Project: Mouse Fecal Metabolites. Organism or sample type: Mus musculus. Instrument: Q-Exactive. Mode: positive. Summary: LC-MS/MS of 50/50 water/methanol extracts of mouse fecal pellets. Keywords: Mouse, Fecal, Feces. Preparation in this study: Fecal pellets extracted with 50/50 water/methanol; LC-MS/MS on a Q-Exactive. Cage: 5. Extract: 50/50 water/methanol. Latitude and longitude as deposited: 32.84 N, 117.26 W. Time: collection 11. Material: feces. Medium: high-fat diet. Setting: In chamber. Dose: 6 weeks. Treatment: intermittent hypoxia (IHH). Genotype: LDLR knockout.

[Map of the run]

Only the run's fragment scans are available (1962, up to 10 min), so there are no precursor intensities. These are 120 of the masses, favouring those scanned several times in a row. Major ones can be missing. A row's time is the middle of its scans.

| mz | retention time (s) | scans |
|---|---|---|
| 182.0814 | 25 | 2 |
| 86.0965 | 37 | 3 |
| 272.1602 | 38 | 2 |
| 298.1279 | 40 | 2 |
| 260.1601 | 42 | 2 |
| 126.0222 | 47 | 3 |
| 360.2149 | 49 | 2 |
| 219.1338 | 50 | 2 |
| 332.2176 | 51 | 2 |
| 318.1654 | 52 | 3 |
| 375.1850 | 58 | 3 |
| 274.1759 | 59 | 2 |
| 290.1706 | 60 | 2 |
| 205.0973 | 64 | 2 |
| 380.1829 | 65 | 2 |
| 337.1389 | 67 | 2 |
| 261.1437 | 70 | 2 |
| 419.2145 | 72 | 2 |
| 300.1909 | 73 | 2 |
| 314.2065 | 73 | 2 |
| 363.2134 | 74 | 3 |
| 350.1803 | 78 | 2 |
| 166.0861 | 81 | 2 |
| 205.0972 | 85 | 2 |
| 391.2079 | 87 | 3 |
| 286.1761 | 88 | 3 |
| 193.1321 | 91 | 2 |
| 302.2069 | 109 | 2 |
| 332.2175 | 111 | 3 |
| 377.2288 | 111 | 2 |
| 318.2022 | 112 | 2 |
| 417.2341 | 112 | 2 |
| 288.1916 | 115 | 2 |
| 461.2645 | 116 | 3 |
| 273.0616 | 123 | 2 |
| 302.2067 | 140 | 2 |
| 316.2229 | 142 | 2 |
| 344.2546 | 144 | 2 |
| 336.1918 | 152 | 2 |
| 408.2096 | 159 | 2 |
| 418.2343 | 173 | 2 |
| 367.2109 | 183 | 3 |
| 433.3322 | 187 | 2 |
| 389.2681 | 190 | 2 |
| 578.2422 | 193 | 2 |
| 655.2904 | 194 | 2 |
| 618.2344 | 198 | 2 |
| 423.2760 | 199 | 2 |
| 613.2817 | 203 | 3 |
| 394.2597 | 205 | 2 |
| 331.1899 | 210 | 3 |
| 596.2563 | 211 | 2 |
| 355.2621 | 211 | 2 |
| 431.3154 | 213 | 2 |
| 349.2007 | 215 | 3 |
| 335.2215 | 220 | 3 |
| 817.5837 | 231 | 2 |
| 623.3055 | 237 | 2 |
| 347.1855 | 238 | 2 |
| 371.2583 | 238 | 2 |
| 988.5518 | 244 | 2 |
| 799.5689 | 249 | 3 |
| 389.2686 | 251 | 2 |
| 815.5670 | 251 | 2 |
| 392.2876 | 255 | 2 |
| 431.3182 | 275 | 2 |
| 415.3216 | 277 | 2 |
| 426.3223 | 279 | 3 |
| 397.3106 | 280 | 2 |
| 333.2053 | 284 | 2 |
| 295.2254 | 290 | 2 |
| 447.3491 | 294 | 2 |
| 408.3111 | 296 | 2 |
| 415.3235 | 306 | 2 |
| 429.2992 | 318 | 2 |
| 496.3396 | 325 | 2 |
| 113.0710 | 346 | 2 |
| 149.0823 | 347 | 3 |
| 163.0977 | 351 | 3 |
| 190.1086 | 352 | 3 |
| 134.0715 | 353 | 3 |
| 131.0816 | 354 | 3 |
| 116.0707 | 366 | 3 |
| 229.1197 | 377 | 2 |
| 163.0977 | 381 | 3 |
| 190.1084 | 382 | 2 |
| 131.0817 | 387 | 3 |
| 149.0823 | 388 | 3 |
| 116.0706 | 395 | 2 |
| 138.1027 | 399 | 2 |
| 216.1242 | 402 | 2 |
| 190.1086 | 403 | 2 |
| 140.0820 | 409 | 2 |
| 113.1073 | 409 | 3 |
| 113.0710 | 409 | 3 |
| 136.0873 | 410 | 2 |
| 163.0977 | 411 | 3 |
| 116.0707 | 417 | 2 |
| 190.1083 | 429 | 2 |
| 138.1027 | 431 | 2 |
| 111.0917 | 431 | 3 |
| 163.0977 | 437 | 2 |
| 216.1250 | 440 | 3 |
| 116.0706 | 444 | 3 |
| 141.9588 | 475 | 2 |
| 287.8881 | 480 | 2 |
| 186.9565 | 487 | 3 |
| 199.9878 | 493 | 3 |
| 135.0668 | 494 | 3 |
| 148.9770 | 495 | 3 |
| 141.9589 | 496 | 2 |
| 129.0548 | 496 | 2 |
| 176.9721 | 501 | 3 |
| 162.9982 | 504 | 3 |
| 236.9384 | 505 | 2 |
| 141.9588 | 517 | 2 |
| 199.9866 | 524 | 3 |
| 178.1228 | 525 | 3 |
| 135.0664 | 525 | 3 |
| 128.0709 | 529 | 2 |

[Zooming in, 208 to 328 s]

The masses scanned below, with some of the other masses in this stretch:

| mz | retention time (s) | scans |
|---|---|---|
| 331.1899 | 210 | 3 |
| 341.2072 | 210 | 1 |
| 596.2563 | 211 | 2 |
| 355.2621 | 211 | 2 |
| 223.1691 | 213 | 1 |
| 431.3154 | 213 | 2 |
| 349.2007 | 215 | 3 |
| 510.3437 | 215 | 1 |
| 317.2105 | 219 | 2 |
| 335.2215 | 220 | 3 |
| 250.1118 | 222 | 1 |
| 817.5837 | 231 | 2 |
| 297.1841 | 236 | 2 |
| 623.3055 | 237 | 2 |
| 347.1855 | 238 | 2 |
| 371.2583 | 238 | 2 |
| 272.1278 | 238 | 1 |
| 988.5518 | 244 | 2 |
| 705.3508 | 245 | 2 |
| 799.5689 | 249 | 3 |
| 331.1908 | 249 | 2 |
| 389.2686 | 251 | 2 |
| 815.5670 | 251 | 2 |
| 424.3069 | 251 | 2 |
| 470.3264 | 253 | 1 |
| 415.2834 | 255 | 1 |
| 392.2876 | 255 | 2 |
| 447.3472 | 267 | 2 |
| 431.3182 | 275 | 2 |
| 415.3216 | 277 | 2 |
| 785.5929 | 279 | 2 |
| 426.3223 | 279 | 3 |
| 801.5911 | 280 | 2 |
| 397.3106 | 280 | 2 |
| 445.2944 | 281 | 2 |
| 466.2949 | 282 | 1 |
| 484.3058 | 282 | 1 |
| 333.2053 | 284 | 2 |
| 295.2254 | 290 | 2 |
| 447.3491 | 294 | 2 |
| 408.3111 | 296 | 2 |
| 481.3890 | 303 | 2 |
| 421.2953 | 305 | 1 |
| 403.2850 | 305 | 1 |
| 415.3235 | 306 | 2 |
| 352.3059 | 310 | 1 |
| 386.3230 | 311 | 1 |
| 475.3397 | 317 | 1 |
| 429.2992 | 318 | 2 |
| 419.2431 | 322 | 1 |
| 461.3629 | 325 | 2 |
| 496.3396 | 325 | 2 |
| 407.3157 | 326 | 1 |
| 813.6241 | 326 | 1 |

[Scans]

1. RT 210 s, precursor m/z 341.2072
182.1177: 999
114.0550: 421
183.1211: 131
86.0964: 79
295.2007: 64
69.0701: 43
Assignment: Ion C17H29N2O5+, likely [M+H]+ of C17H28N2O5; structure open. Likely class: Carboxylic acids and derivatives.
Peak assignments: 69.0701 C5H9+ | 86.0964 C5H12N+ | 114.0550 C5H8NO2+ | 182.1177 C10H16NO2+ (loss of C7H13NO3) | 295.2007 C16H27N2O3+ (loss of CH2O2)

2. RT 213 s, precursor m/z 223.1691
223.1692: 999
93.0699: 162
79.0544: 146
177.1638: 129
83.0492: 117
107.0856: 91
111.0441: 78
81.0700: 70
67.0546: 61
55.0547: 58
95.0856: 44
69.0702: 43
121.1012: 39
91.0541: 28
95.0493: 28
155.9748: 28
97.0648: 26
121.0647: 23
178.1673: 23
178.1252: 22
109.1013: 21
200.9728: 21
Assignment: Ion C14H23O2+, likely [M+H]+ of C14H22O2; structure open.
Peak assignments: 55.0547 C4H7+ (loss of C10H16O2) | 67.0546 C5H7+ (loss of C9H16O2) | 69.0702 C5H9+ (loss of C9H14O2) | 79.0544 C6H7+ (loss of C8H16O2) | 81.0700 C6H9+ (loss of C8H14O2) | 83.0492 C5H7O+ (loss of C9H16O) | 91.0541 C7H7+ (loss of C7H16O2) | 93.0699 C7H9+ (loss of C7H14O2) | 95.0493 C6H7O+ (loss of C8H16O) | 95.0856 C7H11+ (loss of C7H12O2) | 97.0648 C6H9O+ (loss of C8H14O) | 107.0856 C8H11+ (loss of C6H12O2) | 109.1013 C8H13+ (loss of C6H10O2) | 111.0441 C6H7O2+ (loss of C8H16) | 121.0647 C8H9O+ (loss of C6H14O) | 121.1012 C9H13+ (loss of C5H10O2) | 177.1638 C13H21+ (loss of CH2O2) | 223.1692 precursor

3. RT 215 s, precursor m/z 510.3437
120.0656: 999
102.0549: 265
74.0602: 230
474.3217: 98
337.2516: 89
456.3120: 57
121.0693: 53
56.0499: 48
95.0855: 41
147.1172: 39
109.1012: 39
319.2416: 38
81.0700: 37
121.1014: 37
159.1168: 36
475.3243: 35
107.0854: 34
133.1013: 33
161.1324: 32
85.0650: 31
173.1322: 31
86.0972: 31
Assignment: Ion C28H48NO7+, likely [M+H]+ of C28H47NO7; structure open. Likely class: Steroids and steroid derivatives.
Peak assignments: 56.0499 C3H6N+ | 74.0602 C3H8NO+ | 95.0855 C7H11+ | 102.0549 C4H8NO2+ | 120.0656 C4H10NO3+ | 456.3120 C28H42NO4+ (loss of 3 H2O) | 474.3217 C28H44NO5+ (loss of 2 H2O)
Candidates for C28H47NO7 [M+H]+, with the chance of each: Thr-bMCA, CC(O)C(NC(=O)CCC(C)C1CCC2C3C(O)C(O)C4CC(O)CCC4(C)C3CCC12C)C(=O)O (in silico): 0.08 | Thr-CA, CC(O)C(NC(=O)CCC(C)C1CCC2C3C(O)CC4CC(O)CCC4(C)C3CC(O)C12C)C(=O)O: 0.05 | not listed: 0.87

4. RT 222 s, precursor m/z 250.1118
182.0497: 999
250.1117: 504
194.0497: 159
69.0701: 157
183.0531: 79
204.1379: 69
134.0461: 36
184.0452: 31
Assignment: Composition C11H16N5S+; not identified further. Likely class: Imidazopyrimidines.
Peak assignments: 69.0701 C5H9+ (loss of C6H7N5S) | 182.0497 C6H8N5S+ (loss of C5H8) | 194.0497 C7H8N5S+ (loss of C4H8) | 250.1117 precursor

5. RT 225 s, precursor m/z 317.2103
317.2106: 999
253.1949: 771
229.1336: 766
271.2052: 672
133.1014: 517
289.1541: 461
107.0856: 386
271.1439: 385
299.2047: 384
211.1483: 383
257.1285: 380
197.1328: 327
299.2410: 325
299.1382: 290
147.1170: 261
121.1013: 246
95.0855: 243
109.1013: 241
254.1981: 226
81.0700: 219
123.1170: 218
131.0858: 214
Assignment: Composition C20H29O3+; not identified further.
Peak assignments: 81.0700 C6H9+ | 95.0855 C7H11+ | 107.0856 C8H11+ | 109.1013 C8H13+ | 121.1013 C9H13+ (loss of C11H16O3) | 123.1170 C9H15+ (loss of C11H14O3) | 131.0858 C10H11+ (loss of C10H18O3) | 133.1014 C10H13+ (loss of C10H16O3) | 147.1170 C11H15+ (loss of C9H14O3) | 197.1328 C15H17+ (loss of C5H12O3) | 211.1483 C16H19+ (loss of C4H10O3) | 253.1949 C19H25+ (loss of CH2O2 + H2O) | 271.2052 C19H27O+ (loss of CH2O2) | 317.2106 precursor

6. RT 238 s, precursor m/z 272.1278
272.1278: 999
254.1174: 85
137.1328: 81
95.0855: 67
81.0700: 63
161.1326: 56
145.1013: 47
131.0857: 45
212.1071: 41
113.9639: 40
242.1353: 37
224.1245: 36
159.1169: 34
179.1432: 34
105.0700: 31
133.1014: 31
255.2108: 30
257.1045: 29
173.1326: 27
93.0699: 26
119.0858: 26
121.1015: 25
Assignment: Tentative composition C16H18NO3+.
Peak assignments: 81.0700 C6H9+ (loss of C10H9NO3) | 93.0699 C7H9+ (loss of C9H9NO3) | 95.0855 C7H11+ (loss of C9H7NO3) | 105.0700 C8H9+ (loss of C8H9NO3) | 119.0858 C9H11+ (loss of C7H7NO3) | 121.1015 C9H13+ (loss of C7H5NO3) | 131.0857 C10H11+ (loss of C6H7NO3) | 133.1014 C10H13+ (loss of C6H5NO3) | 145.1013 C11H13+ (loss of C5H5NO3) | 159.1169 C12H15+ (loss of C4H3NO3) | 173.1326 C13H17+ (loss of C3HNO3) | 212.1071 C14H14NO+ (loss of C2H4O2) | 254.1174 C16H16NO2+ (loss of H2O) | 257.1045 C15H15NO3+• | 272.1278 precursor

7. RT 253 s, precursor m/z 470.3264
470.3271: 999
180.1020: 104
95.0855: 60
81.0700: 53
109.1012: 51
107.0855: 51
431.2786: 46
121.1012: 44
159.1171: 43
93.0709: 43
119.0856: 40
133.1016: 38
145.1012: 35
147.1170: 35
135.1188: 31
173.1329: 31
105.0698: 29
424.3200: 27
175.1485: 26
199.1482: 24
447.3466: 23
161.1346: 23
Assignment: Composition C29H44NO4+; not identified further. Another ion of the same compound would help confirm this.
Peak assignments: 81.0700 C6H9+ | 93.0709 C7H9+ | 95.0855 C7H11+ | 105.0698 C8H9+ | 107.0855 C8H11+ | 109.1012 C8H13+ | 119.0856 C9H11+ | 121.1012 C9H13+ | 133.1016 C10H13+ | 145.1012 C11H13+ | 147.1170 C11H15+ | 159.1171 C12H15+ | 173.1329 C13H17+ | 175.1485 C13H19+ | 180.1020 C10H14NO2+ | 199.1482 C15H19+ | 424.3200 C28H42NO2+ (loss of CH2O2) | 470.3271 precursor

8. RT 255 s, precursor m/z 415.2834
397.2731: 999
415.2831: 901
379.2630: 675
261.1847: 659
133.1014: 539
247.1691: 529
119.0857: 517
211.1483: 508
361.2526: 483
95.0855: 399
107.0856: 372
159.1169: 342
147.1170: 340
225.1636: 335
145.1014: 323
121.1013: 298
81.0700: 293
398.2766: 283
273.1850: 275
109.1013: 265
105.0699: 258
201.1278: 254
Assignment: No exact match. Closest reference: 3-Dehydrocholic acid, CC(CCC(=O)O)C1CCC2C3C(O)CC4CC(=O)CCC4(C)C3CC(O)C12C ([M+H-2H2O]+ 371.2581), shifted by +44.0262 (+C2H4O). 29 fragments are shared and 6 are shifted. That gives C26H39O4+. Treat the relationship as a lead only.
Peak assignments: 95.0855 C7H11+ | 105.0699 C8H9+ | 107.0856 C8H11+ | 109.1013 C8H13+ | 119.0857 C9H11+ | 121.1013 C9H13+ | 133.1014 C10H13+ | 145.1014 C11H13+ | 147.1170 C11H15+ | 159.1169 C12H15+ | 201.1278 C14H17O+ | 211.1483 C16H19+ | 225.1636 C17H21+ (loss of C9H18O4) | 247.1691 C16H23O2+ (loss of C10H16O2) | 261.1847 C17H25O2+ (loss of C9H14O2) | 273.1850 C18H25O2+ (loss of C8H14O2) | 379.2630 C26H35O2+ (loss of 2 H2O) | 397.2731 C26H37O3+ (loss of H2O) | 415.2831 precursor

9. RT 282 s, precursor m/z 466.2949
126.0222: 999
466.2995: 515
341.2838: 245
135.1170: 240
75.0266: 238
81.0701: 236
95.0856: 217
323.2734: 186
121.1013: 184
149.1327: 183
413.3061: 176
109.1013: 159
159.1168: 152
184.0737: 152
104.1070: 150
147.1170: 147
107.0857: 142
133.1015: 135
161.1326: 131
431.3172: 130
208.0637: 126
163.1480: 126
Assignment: [M+H-H2O]+ of C26H45NO5S: Taurolithocholic acid, CC(CCC(=O)NCCS(=O)(=O)O)C1CCC2C3CCC4CC(O)CCC4(C)C3CCC12C, or an isomer much like it. Likely class: Steroids and steroid derivatives.
Peak assignments: 75.0266 C3H7S+ | 81.0701 C6H9+ | 95.0856 C7H11+ | 104.1070 C5H14NO+ | 107.0857 C8H11+ | 109.1013 C8H13+ | 121.1013 C9H13+ | 126.0222 C2H8NO3S+ | 133.1015 C10H13+ | 135.1170 C10H15+ | 147.1170 C11H15+ | 149.1327 C11H17+ | 159.1168 C12H15+ | 161.1326 C12H17+ | 163.1480 C12H19+ | 208.0637 C7H14NO4S+ | 323.2734 C24H35+ | 341.2838 C24H37O+ (loss of C2H7NO3S) | 466.2995 precursor
Candidates for C26H45NO5S [M+H-H2O]+, with the chance of each: Taurolithocholic acid, CC(CCC(=O)NCCS(=O)(=O)O)C1CCC2C3CCC4CC(O)CCC4(C)C3CCC12C: 0.38 | CC(CCC(=O)NCCS(=O)(=O)O)C1CCC2C3CCC4CC(O)CCC4(C)C3CC(C)C12: 0.03 | not listed: 0.59

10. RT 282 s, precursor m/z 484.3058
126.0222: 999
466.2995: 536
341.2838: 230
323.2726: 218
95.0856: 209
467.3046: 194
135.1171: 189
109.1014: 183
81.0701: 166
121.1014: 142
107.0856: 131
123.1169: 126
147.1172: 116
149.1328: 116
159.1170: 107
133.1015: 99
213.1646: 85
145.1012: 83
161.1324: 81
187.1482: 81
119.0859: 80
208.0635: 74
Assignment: Appears at about the same time as scan 9, and together they fit one molecule, C26H45NO5S, as [M+H-H2O]+ there and [M+H]+ here. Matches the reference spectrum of Taurolithocholic acid. Formula C26H45NO5S, ion [M+H]+, structure CC(CCC(=O)NCCS(=O)(=O)O)C1CCC2C3CCC4CC(O)CCC4(C)C3CCC12C. Class: Lipids and lipid-like molecules > Steroids and steroid derivatives.
Peak assignments: 81.0701 C6H9+ | 95.0856 C7H11+ | 107.0856 C8H11+ | 109.1014 C8H13+ | 121.1014 C9H13+ | 123.1169 C9H15+ | 126.0222 C2H8NO3S+ | 133.1015 C10H13+ | 135.1171 C10H15+ | 145.1012 C11H13+ | 147.1172 C11H15+ | 149.1328 C11H17+ | 159.1170 C12H15+ | 161.1324 C12H17+ | 187.1482 C14H19+ | 208.0635 C7H14NO4S+ (*C(C)CCC(=O)NCCS(=O)(=O)O) | 213.1646 C16H21+ | 323.2726 C24H35+ | 341.2838 C24H37O+ | 466.2995 C26H44NO4S+ (loss of H2O)

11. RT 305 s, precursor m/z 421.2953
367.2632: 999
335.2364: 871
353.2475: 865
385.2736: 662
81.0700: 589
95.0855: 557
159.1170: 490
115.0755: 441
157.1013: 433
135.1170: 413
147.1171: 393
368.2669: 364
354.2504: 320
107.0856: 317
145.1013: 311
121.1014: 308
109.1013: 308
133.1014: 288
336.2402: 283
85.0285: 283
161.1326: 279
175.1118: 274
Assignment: Ion C25H41O5+, likely [M+H]+ of C25H40O5; structure open. Likely class: Steroids and steroid derivatives.
Peak assignments: 81.0700 C6H9+ | 85.0285 C4H5O2+ | 95.0855 C7H11+ | 107.0856 C8H11+ | 109.1013 C8H13+ | 115.0755 C6H11O2+ | 121.1014 C9H13+ | 133.1014 C10H13+ | 135.1170 C10H15+ | 145.1013 C11H13+ | 147.1171 C11H15+ | 157.1013 C12H13+ | 159.1170 C12H15+ | 161.1326 C12H17+ | 175.1118 C12H15O+ | 335.2364 C24H31O+ | 353.2475 C24H33O2+ | 367.2632 C25H35O2+ (loss of 3 H2O) | 385.2736 C25H37O3+ (loss of 2 H2O)
Candidates for C25H40O5 [M+H]+, with the chance of each: COC(=O)CCC(C)C1CCC2C3C(=O)C(O)C4CC(O)CCC4(C)C3CCC12C (in silico): 0.09 | COC(=O)CCC(C)C1CCC2C3OC(=O)CC4CC(O)CCC4(C)C3CCC12C: 0.08 | COC(=O)CCC(C)C1CCC2C3C(CCC12C)C1(C)CCC(O)CC1(O)C3C=O: 0.05 | COC(=O)CCC(C)C1CCC2C3CCC4CC(O)CCC4(C)C3C(O)C(=O)C12C: 0.03 | COC(=O)CCC(C)C1CCC2C3CC(=O)OC4CC(O)CCC4(C)C3CCC12C: 0.03 | not listed: 0.72

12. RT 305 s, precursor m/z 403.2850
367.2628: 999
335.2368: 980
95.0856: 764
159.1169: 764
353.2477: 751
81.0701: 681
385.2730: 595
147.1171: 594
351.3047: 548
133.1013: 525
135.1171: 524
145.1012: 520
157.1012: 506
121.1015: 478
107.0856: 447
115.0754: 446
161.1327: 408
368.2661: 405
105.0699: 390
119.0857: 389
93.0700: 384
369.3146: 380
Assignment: Comes out with scan 11, and the two masses fit one molecule, C25H40O5, as [M+H]+ there and [M+H-H2O]+ here. Going by this scan only: Level 3: C25H38O4 | [M+H]+ | COC(=O)CCC(C)C1CCC2C3CC(=O)C4CC(=O)CCC4(C)C3CCC12C or isomer.
Peak assignments: 95.0856 C7H11+ | 105.0699 C8H9+ | 107.0856 C8H11+ | 115.0754 C6H11O2+ | 119.0857 C9H11+ | 121.1015 C9H13+ | 133.1013 C10H13+ | 135.1171 C10H15+ | 145.1012 C11H13+ | 147.1171 C11H15+ | 157.1012 C12H13+ | 159.1169 C12H15+ | 161.1327 C12H17+ | 335.2368 C24H31O+ | 353.2477 C24H33O2+ | 367.2628 C25H35O2+ (loss of 2 H2O) | 385.2730 C25H37O3+ (loss of H2O)

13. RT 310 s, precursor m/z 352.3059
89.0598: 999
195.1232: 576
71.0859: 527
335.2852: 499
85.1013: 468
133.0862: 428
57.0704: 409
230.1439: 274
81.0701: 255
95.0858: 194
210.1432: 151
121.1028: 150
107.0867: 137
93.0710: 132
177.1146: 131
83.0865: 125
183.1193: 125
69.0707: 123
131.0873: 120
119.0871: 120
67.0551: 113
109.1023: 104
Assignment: Ion C18H42NO5+, likely [M+NH4]+ of C18H38O5; structure open. Likely class: Organooxygen compounds.
Peak assignments: 57.0704 C4H9+ | 67.0551 C5H7+ | 69.0707 C5H9+ | 71.0859 C5H11+ | 81.0701 C6H9+ | 83.0865 C6H11+ | 85.1013 C6H13+ | 93.0710 C7H9+ | 95.0858 C7H11+ | 195.1232 C8H19O5+ (loss of C10H23N)
Candidates for C18H38O5 [M+NH4]+, with the chance of each: 2-[2-[2-(2-decoxyethoxy)ethoxy]ethoxy]ethanol, CCCCCCCCCCOCCOCCOCCOCCO: 0.44 | 2-[2-[2-[2-(8-methylnonoxy)ethoxy]ethoxy]ethoxy]ethanol, CC(C)CCCCCCCOCCOCCOCCOCCO: 0.04 | not listed: 0.52

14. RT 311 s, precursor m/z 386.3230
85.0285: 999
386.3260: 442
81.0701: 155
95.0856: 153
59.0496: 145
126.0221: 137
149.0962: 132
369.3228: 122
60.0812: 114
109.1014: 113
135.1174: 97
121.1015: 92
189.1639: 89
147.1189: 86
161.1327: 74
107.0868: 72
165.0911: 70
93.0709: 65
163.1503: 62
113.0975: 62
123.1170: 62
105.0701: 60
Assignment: Composition C22H44NO4+; not identified further. Likely class: Fatty Acyls.
Peak assignments: 59.0496 C3H7O+ | 60.0812 C3H10N+ | 81.0701 C6H9+ | 85.0285 C4H5O2+ | 93.0709 C7H9+ | 95.0856 C7H11+ | 105.0701 C8H9+ | 109.1014 C8H13+ | 121.1015 C9H13+ | 123.1170 C9H15+ | 135.1174 C10H15+ | 149.0962 C10H13O+ | 161.1327 C12H17+ | 165.0911 C10H13O2+ | 189.1639 C14H21+ | 386.3260 precursor

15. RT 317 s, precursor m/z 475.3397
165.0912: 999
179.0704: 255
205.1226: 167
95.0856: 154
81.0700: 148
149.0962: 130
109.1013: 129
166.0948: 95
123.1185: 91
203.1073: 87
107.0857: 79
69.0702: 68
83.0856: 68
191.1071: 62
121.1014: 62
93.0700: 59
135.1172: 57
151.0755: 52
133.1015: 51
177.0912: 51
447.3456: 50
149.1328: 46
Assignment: Composition C29H47O5+; not identified further. Likely class: Prenol lipids.
Peak assignments: 69.0702 C5H9+ | 81.0700 C6H9+ | 83.0856 C6H11+ | 93.0700 C7H9+ | 95.0856 C7H11+ | 107.0857 C8H11+ | 109.1013 C8H13+ | 121.1014 C9H13+ | 133.1015 C10H13+ | 135.1172 C10H15+ | 149.0962 C10H13O+ | 149.1328 C11H17+ | 151.0755 C9H11O2+ | 165.0912 C10H13O2+ | 177.0912 C11H13O2+ | 179.0704 C10H11O3+ | 191.1071 C12H15O2+ | 203.1073 C13H15O2+ | 205.1226 C13H17O2+ | 447.3456 C28H47O4+ (loss of CO)

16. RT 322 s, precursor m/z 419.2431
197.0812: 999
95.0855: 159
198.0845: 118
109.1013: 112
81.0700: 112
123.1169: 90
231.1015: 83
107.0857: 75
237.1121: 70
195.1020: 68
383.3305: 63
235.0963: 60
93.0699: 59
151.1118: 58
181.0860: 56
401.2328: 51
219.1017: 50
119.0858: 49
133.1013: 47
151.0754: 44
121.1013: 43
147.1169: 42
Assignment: Composition C24H35O6+; not identified further. Likely class: Prenol lipids.
Peak assignments: 81.0700 C6H9+ | 93.0699 C7H9+ | 95.0855 C7H11+ | 107.0857 C8H11+ | 109.1013 C8H13+ | 119.0858 C9H11+ | 121.1013 C9H13+ | 123.1169 C9H15+ | 133.1013 C10H13+ | 147.1169 C11H15+ | 151.0754 C9H11O2+ | 151.1118 C10H15O+ | 181.0860 C10H13O3+ | 195.1020 C11H15O3+ | 197.0812 C10H13O4+ | 219.1017 C13H15O3+ | 231.1015 C14H15O3+ (loss of C10H20O3) | 235.0963 C13H15O4+ (loss of C11H20O2) | 237.1121 C13H17O4+ (loss of C11H18O2) | 401.2328 C24H33O5+ (loss of H2O)

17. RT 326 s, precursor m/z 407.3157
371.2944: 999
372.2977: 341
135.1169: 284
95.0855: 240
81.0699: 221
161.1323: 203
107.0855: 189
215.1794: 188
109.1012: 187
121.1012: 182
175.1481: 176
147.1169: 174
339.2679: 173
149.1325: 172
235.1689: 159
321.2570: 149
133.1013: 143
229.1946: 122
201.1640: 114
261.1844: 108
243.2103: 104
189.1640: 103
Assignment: [M+H]+, C25H42O4, COC(=O)CCC(C)C1CCC2C3CCC4CC(O)CCC4(C)C3CC(O)C12C, Methyl Deoxycholate [level 2]. Class: Steroids and steroid derivatives.
Peak assignments: 81.0699 C6H9+ | 95.0855 C7H11+ | 107.0855 C8H11+ | 109.1012 C8H13+ | 121.1012 C9H13+ | 133.1013 C10H13+ | 135.1169 C10H15+ | 147.1169 C11H15+ | 149.1325 C11H17+ | 161.1323 C12H17+ | 175.1481 C13H19+ | 189.1640 C14H21+ | 201.1640 C15H21+ | 215.1794 C16H23+ (loss of C9H20O4) | 229.1946 C17H25+ (loss of C8H18O4) | 235.1689 C15H23O2+ (loss of C10H20O2) | 243.2103 C18H27+ (loss of C7H16O4) | 261.1844 C17H25O2+ (loss of C8H18O2) | 321.2570 C24H33+ | 339.2679 C24H35O+ | 371.2944 C25H39O2+ (loss of 2 H2O)

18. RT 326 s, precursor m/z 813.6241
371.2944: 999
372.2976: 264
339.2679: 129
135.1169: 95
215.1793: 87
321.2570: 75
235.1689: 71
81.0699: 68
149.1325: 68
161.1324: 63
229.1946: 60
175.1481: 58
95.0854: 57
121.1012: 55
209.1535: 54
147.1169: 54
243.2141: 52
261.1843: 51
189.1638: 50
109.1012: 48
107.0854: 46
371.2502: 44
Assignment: Appears at about the same time as scan 17, and together they fit one molecule, C25H42O4, as [M+H]+ there and [2M+H]+ here. That would make the ion C50H85O8+.
Peak assignments: 81.0699 C6H9+ | 95.0854 C7H11+ | 107.0854 C8H11+ | 109.1012 C8H13+ | 121.1012 C9H13+ | 135.1169 C10H15+ | 147.1169 C11H15+ | 149.1325 C11H17+ | 161.1324 C12H17+ | 175.1481 C13H19+ | 189.1638 C14H21+ | 209.1535 C13H21O2+ | 215.1793 C16H23+ | 229.1946 C17H25+ | 235.1689 C15H23O2+ | 261.1843 C17H25O2+ | 321.2570 C24H33+ | 339.2679 C24H35O+ | 371.2944 C25H39O2+
Candidates for C25H42O4 [2M+H]+, with the chance of each: COC(=O)CCC(C)C1CCC2C3CC(O)C4CC(O)CCC4(C)C3CCC12C: 0.21 | COC(=O)CCC(C)C1CCC2C3C(O)CC4CC(O)CCC4(C)C3CCC12C: 0.14 | Methyl Deoxycholate, COC(=O)CCC(C)C1CCC2C3CCC4CC(O)CCC4(C)C3CC(O)C12C: 0.04 | COC(=O)CCC(C)C1CCC2C3CCC4CC(O)CCC4(C)C3C(O)CC12C: 0.04 | COC(=O)CCC(C)C1CCC2C3CCC4(O)CC(O)CCC4(C)C3CCC12C: 0.03 | not listed: 0.54

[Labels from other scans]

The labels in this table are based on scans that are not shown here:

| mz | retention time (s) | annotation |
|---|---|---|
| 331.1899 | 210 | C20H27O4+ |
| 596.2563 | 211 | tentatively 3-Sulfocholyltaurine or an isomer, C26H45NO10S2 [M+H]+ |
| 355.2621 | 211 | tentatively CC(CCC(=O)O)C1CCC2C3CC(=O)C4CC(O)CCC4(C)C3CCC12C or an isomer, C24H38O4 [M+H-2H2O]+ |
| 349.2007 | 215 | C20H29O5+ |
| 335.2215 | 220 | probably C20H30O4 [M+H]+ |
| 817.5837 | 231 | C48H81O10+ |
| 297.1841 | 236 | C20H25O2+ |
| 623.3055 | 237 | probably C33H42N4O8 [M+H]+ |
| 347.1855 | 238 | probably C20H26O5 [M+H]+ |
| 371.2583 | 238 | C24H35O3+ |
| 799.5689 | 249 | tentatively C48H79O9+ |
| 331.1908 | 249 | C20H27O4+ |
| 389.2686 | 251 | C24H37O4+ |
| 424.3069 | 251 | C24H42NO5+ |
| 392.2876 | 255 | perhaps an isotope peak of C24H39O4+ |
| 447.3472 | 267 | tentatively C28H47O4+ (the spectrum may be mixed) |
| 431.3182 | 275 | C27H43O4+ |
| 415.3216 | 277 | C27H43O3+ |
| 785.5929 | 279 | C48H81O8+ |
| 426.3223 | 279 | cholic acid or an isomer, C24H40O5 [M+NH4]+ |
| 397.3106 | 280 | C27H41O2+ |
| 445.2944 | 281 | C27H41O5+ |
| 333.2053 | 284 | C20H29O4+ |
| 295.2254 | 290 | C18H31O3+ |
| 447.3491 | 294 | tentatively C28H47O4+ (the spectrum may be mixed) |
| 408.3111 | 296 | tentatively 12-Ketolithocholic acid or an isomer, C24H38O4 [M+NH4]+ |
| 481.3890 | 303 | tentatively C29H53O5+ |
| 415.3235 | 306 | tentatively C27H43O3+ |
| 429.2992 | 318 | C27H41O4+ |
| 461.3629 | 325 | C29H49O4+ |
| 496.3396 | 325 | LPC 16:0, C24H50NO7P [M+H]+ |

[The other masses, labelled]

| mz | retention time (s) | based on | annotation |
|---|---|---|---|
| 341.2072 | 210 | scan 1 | probably C17H28N2O5 [M+H]+ |
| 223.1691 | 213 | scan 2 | probably C14H22O2 [M+H]+ |
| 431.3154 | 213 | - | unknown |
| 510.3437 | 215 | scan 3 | probably C28H47NO7 [M+H]+ |
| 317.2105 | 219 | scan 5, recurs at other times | C20H29O3+ (perhaps background, or a peak's tail) |
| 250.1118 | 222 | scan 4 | C11H16N5S+ |
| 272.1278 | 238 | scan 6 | tentatively C16H18NO3+ |
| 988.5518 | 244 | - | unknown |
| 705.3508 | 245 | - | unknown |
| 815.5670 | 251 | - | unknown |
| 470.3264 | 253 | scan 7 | probably C29H44NO4+ |
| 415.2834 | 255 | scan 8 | C26H39O4+ |
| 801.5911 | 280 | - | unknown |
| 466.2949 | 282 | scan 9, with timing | probably [M+H-H2O]+ of the molecule that gives 484.3058 (putatively Taurolithocholic acid) |
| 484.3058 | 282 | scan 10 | putatively Taurolithocholic acid, C26H45NO5S [M+H]+ |
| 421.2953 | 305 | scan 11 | probably C25H40O5 [M+H]+ |
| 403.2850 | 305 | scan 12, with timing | tentatively COC(=O)CCC(C)C1CCC2C3CC(=O)C4CC(=O)CCC4(C)C3CCC12C or an isomer, C25H38O4 [M+H]+, though it may just be [M+H-H2O]+ of the molecule that gives 421.2953 (C25H40O5) |
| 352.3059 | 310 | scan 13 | probably C18H38O5 [M+NH4]+ |
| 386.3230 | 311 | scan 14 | C22H44NO4+ |
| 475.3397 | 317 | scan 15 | C29H47O5+ |
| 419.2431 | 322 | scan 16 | C24H35O6+ |
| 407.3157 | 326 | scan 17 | putatively Methyl Deoxycholate, C25H42O4 [M+H]+ |
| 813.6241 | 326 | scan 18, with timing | probably [2M+H]+ of the molecule that gives 407.3157 (putatively Methyl Deoxycholate) |

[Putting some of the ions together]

- At 282 s, 2 masses probably come from one molecule, putatively Taurolithocholic acid (C26H45NO5S): 484.3058 [M+H]+ and 466.2949 [M+H-H2O]+.
- At 326 s, 2 masses probably come from one molecule, putatively Methyl Deoxycholate (C25H42O4): 407.3157 [M+H]+ and 813.6241 [2M+H]+.